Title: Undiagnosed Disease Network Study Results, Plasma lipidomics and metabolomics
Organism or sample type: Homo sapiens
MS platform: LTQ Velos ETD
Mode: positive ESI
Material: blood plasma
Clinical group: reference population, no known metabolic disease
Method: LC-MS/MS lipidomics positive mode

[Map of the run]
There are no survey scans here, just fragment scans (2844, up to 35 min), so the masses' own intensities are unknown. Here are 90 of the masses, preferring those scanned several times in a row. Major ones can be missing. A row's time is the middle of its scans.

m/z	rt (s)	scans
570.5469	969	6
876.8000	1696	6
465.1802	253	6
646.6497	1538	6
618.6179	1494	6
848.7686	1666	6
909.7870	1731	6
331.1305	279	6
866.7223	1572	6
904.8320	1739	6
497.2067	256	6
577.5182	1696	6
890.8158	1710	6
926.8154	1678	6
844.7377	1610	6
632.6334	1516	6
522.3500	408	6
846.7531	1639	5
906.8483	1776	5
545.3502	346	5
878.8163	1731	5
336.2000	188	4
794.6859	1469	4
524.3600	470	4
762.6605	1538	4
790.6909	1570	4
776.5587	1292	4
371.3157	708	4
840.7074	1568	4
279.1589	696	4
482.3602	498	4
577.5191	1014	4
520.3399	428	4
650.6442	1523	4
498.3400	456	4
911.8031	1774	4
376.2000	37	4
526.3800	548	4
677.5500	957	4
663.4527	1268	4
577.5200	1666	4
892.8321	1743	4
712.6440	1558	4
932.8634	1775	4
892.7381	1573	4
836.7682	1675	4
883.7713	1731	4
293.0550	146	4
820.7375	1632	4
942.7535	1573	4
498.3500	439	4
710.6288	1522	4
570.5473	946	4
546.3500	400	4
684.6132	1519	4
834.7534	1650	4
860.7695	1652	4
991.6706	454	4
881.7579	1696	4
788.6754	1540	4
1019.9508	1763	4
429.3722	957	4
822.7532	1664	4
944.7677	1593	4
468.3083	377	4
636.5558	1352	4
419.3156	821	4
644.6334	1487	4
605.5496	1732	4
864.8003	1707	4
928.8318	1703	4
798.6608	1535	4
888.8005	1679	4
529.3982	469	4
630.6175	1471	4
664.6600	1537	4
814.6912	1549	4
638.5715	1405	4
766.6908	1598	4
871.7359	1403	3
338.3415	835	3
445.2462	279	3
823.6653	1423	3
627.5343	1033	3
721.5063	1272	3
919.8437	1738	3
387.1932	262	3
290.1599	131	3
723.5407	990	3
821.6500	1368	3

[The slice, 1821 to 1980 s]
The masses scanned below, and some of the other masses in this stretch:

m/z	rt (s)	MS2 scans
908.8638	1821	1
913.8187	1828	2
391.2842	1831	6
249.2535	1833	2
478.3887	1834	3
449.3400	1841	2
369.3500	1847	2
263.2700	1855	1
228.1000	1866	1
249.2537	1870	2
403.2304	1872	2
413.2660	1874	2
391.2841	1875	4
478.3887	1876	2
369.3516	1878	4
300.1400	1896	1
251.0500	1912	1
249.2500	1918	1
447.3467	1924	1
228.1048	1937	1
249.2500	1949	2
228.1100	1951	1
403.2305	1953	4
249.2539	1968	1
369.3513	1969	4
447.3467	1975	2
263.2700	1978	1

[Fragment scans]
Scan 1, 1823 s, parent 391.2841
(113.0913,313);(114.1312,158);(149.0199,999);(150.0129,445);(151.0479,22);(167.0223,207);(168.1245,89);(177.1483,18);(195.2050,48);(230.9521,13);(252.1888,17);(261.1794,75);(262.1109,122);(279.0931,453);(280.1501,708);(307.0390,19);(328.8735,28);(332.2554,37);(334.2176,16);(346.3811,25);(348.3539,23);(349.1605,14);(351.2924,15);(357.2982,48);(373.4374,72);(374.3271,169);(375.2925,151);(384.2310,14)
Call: Best ion formula, uncertain: C24H39O4+. Some main peaks are unassigned, so the spectrum may be mixed.

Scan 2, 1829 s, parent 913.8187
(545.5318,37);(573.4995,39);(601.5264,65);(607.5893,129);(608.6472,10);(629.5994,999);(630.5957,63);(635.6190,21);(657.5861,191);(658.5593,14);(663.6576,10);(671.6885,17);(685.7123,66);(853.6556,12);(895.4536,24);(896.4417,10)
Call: Composition C57H110NaO6+; not identified further. A better scan would help confirm this.

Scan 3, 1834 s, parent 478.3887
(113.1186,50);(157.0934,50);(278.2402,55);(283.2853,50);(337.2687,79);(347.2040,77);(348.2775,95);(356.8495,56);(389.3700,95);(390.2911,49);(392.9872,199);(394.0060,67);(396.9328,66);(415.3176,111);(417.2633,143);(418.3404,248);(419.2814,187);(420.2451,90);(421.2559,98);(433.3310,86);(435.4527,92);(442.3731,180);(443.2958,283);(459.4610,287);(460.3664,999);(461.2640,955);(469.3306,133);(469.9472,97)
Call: Best ion formula, uncertain: C29H52NO4+. A better scan would help confirm this. Some main peaks are unassigned, so the spectrum may be mixed.

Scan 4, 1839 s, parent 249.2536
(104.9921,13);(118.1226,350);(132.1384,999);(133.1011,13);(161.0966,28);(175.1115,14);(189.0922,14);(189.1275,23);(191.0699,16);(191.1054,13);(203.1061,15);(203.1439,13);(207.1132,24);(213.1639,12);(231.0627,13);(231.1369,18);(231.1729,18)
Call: Small ions: 132.1384 C7H18NO+, 118.1226 C6H16NO+.

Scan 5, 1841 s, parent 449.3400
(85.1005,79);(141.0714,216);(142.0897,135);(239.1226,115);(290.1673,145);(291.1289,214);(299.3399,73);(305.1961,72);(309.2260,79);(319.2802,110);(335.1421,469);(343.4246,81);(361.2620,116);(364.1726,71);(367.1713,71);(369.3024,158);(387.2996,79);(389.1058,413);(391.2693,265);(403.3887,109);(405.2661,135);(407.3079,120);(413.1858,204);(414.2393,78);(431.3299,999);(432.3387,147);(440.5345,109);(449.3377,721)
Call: Losses from the precursor: H2O to 431.3299. Small ions: 85.1005 C6H13+.

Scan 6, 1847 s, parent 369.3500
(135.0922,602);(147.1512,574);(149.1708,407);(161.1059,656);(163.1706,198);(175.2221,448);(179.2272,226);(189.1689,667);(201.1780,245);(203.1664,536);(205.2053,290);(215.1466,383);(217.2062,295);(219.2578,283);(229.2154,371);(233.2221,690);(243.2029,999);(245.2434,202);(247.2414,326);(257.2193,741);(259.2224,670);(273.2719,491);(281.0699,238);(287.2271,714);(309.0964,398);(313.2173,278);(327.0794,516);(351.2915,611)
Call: Composition C27H45+; not identified further. A better scan would help confirm this. Some main peaks are unassigned, so the spectrum may be mixed.

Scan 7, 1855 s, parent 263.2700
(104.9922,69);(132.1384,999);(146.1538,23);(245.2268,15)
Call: Best ion formula, uncertain: C14H35N2O2+.
Fragment ions:
- 132.1384 C7H18NO+ (C7H17NO lost)

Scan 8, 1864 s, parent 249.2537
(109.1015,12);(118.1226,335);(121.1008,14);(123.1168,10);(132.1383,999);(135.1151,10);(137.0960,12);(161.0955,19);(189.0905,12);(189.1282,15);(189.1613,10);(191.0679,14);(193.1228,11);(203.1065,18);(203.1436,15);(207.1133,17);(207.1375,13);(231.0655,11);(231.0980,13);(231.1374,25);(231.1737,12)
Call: Small ions: 132.1383 C7H18NO+, 118.1226 C6H16NO+.

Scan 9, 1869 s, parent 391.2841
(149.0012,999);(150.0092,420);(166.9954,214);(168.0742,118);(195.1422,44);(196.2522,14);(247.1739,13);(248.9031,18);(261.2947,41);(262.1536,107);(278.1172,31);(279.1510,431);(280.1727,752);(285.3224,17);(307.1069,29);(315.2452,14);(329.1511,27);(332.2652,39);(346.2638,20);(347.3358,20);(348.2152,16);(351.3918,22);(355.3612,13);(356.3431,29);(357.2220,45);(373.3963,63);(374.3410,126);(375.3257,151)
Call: Composition C24H39O4+; not identified further. A better scan would help confirm this. Some main peaks are unassigned, so the spectrum may be mixed.

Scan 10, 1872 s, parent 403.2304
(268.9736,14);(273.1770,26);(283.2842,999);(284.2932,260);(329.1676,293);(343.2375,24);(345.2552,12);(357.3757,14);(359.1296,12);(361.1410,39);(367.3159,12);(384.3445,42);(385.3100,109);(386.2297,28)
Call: Best ion formula, uncertain: C20H35O8+. A better scan would help confirm this. Some main peaks are unassigned, so the spectrum may be mixed.

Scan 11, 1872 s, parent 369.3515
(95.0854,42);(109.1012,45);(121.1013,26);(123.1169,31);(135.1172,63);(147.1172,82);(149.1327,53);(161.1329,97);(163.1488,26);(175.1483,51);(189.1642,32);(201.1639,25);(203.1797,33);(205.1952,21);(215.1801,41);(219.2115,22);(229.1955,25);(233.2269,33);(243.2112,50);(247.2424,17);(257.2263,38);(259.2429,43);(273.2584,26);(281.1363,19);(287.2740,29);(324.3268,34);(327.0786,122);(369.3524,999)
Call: [M+H-H2O]+ of C27H46O; best candidate, uncertain: Cholesterol, CC(C)CCCC(C)C1CCC2C3CC=C4CC(O)CCC4(C)C3CCC12C. Class: Steroids and steroid derivatives.
Candidates for C27H46O [M+H-H2O]+, with the chance of each:
- Cholesterol, CC(C)CCCC(C)C1CCC2C3CC=C4CC(O)CCC4(C)C3CCC12C (0.60)
- none of these (0.40)
Fragment ions:
- 95.0854 C7H11+
- 109.1012 C8H13+
- 121.1013 C9H13+
- 123.1169 C9H15+
- 135.1172 C10H15+
- 147.1172 C11H15+
- 149.1327 C11H17+
- 161.1329 C12H17+
- 163.1488 C12H19+
- 175.1483 C13H19+ (C14H26 lost)
- 189.1642 C14H21+ (C13H24 lost)
- 201.1639 C15H21+ (C12H24 lost)
- 203.1797 C15H23+ (C12H22 lost)
- 205.1952 C15H25+ (C12H20 lost)
- 215.1801 C16H23+ (C11H22 lost)
- 219.2115 C16H27+ (C11H18 lost)
- 229.1955 C17H25+ (C10H20 lost)
- 233.2269 C17H29+ (C10H16 lost)
- 243.2112 C18H27+ (C9H18 lost)
- 247.2424 C18H31+ (C9H14 lost)
- 257.2263 C19H29+ (C8H16 lost)
- 259.2429 C19H31+ (C8H14 lost)
- 273.2584 C20H33+ (C7H12 lost)
- 287.2740 C21H35+ (C6H10 lost)
- 369.3524 C27H45+ (precursor)

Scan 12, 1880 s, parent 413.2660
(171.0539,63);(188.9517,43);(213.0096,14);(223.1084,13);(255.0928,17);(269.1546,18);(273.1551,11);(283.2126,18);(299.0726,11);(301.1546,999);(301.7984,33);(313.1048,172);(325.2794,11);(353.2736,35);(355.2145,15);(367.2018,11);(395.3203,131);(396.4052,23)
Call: Best ion formula, uncertain: C24H38NaO4+. A better scan would help confirm this. Some main peaks are unassigned, so the spectrum may be mixed.

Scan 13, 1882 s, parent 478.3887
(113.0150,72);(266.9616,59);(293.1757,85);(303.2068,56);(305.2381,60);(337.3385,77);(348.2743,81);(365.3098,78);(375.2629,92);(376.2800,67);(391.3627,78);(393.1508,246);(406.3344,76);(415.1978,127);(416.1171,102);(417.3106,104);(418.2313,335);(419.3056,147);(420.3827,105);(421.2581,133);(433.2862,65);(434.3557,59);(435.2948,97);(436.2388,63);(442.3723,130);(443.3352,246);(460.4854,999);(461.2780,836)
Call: Best ion formula, uncertain: C29H52NO4+. A better scan would help confirm this. Some main peaks are unassigned, so the spectrum may be mixed.

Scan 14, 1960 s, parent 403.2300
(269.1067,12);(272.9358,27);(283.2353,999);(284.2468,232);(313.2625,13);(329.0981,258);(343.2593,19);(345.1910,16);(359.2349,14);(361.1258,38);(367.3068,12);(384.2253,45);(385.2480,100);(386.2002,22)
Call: Best ion formula, uncertain: C20H35O8+. A better scan would help confirm this. Some main peaks are unassigned, so the spectrum may be mixed.

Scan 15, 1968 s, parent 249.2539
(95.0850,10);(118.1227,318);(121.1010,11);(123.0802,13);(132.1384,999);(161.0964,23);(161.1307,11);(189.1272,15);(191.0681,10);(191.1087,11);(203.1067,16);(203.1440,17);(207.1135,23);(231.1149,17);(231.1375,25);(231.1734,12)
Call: Small ions: 132.1384 C7H18NO+, 118.1227 C6H16NO+.

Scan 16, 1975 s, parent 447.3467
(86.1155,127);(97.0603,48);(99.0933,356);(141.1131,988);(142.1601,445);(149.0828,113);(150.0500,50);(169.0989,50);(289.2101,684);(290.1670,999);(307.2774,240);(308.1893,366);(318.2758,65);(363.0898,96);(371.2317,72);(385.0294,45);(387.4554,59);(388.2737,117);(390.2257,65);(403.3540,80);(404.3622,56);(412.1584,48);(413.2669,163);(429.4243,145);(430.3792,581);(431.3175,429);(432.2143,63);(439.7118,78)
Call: Best ion formula, uncertain: C28H47O4+. Some main peaks are unassigned, so the spectrum may be mixed.

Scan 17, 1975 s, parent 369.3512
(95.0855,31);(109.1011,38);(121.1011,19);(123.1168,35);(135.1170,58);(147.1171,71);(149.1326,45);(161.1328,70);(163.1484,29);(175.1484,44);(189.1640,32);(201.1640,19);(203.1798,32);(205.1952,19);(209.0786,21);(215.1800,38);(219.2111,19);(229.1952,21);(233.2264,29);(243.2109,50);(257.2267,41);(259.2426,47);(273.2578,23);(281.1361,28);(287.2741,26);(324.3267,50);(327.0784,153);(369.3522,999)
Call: Composition C27H45+; not identified further. Class: Steroids and steroid derivatives.
Fragment ions:
- 95.0855 C7H11+
- 109.1011 C8H13+
- 121.1011 C9H13+
- 123.1168 C9H15+
- 135.1170 C10H15+
- 147.1171 C11H15+
- 149.1326 C11H17+
- 161.1328 C12H17+
- 163.1484 C12H19+
- 175.1484 C13H19+ (C14H26 lost)
- 189.1640 C14H21+ (C13H24 lost)
- 201.1640 C15H21+ (C12H24 lost)
- 203.1798 C15H23+ (C12H22 lost)
- 205.1952 C15H25+ (C12H20 lost)
- 215.1800 C16H23+ (C11H22 lost)
- 219.2111 C16H27+ (C11H18 lost)
- 229.1952 C17H25+ (C10H20 lost)
- 233.2264 C17H29+ (C10H16 lost)
- 243.2109 C18H27+ (C9H18 lost)
- 257.2267 C19H29+ (C8H16 lost)
- 259.2426 C19H31+ (C8H14 lost)
- 273.2578 C20H33+ (C7H12 lost)
- 287.2741 C21H35+ (C6H10 lost)
- 369.3522 C27H45+ (precursor)

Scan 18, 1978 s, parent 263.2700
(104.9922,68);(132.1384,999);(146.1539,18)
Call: Best ion formula, uncertain: C14H35N2O2+.
Fragment ions:
- 132.1384 C7H18NO+ (C7H17NO lost)

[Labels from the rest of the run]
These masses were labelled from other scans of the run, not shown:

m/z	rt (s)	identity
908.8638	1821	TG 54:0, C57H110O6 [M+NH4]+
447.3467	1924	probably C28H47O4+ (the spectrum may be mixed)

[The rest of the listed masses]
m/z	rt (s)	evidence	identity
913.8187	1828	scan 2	probably C57H110NaO6+
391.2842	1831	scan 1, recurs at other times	tentatively C24H39O4+ (the spectrum may be mixed) (perhaps background, or a peak's tail)
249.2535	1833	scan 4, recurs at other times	unknown (perhaps background, or a peak's tail)
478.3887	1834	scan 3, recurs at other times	tentatively C29H52NO4+ (the spectrum may be mixed) (perhaps background, or a peak's tail)
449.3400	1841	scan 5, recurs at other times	unknown (perhaps background, or a peak's tail)
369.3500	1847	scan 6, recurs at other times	probably C27H45+ (the spectrum may be mixed) (perhaps background, or a peak's tail)
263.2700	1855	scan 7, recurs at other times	tentatively C14H35N2O2+ (perhaps background, or a peak's tail)
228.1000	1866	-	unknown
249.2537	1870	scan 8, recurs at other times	unknown (perhaps background, or a peak's tail)
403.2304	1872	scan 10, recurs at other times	tentatively C20H35O8+ (the spectrum may be mixed) (perhaps background, or a peak's tail)
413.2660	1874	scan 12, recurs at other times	tentatively C24H38NaO4+ (the spectrum may be mixed) (perhaps background, or a peak's tail)
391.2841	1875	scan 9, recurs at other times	probably C24H39O4+ (the spectrum may be mixed) (perhaps background, or a peak's tail)
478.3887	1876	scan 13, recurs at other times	tentatively C29H52NO4+ (the spectrum may be mixed) (perhaps background, or a peak's tail)
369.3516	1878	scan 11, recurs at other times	tentatively Cholesterol, C27H46O [M+H-H2O]+ (perhaps background, or a peak's tail)
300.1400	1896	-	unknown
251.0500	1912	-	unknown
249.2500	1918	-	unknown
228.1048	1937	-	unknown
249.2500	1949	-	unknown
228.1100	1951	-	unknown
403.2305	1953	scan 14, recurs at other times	tentatively C20H35O8+ (the spectrum may be mixed) (perhaps background, or a peak's tail)
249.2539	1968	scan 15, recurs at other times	unknown (perhaps background, or a peak's tail)
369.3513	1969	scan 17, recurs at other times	C27H45+ (perhaps background, or a peak's tail)
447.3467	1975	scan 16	tentatively C28H47O4+ (the spectrum may be mixed)
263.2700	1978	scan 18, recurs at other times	tentatively C14H35N2O2+ (perhaps background, or a peak's tail)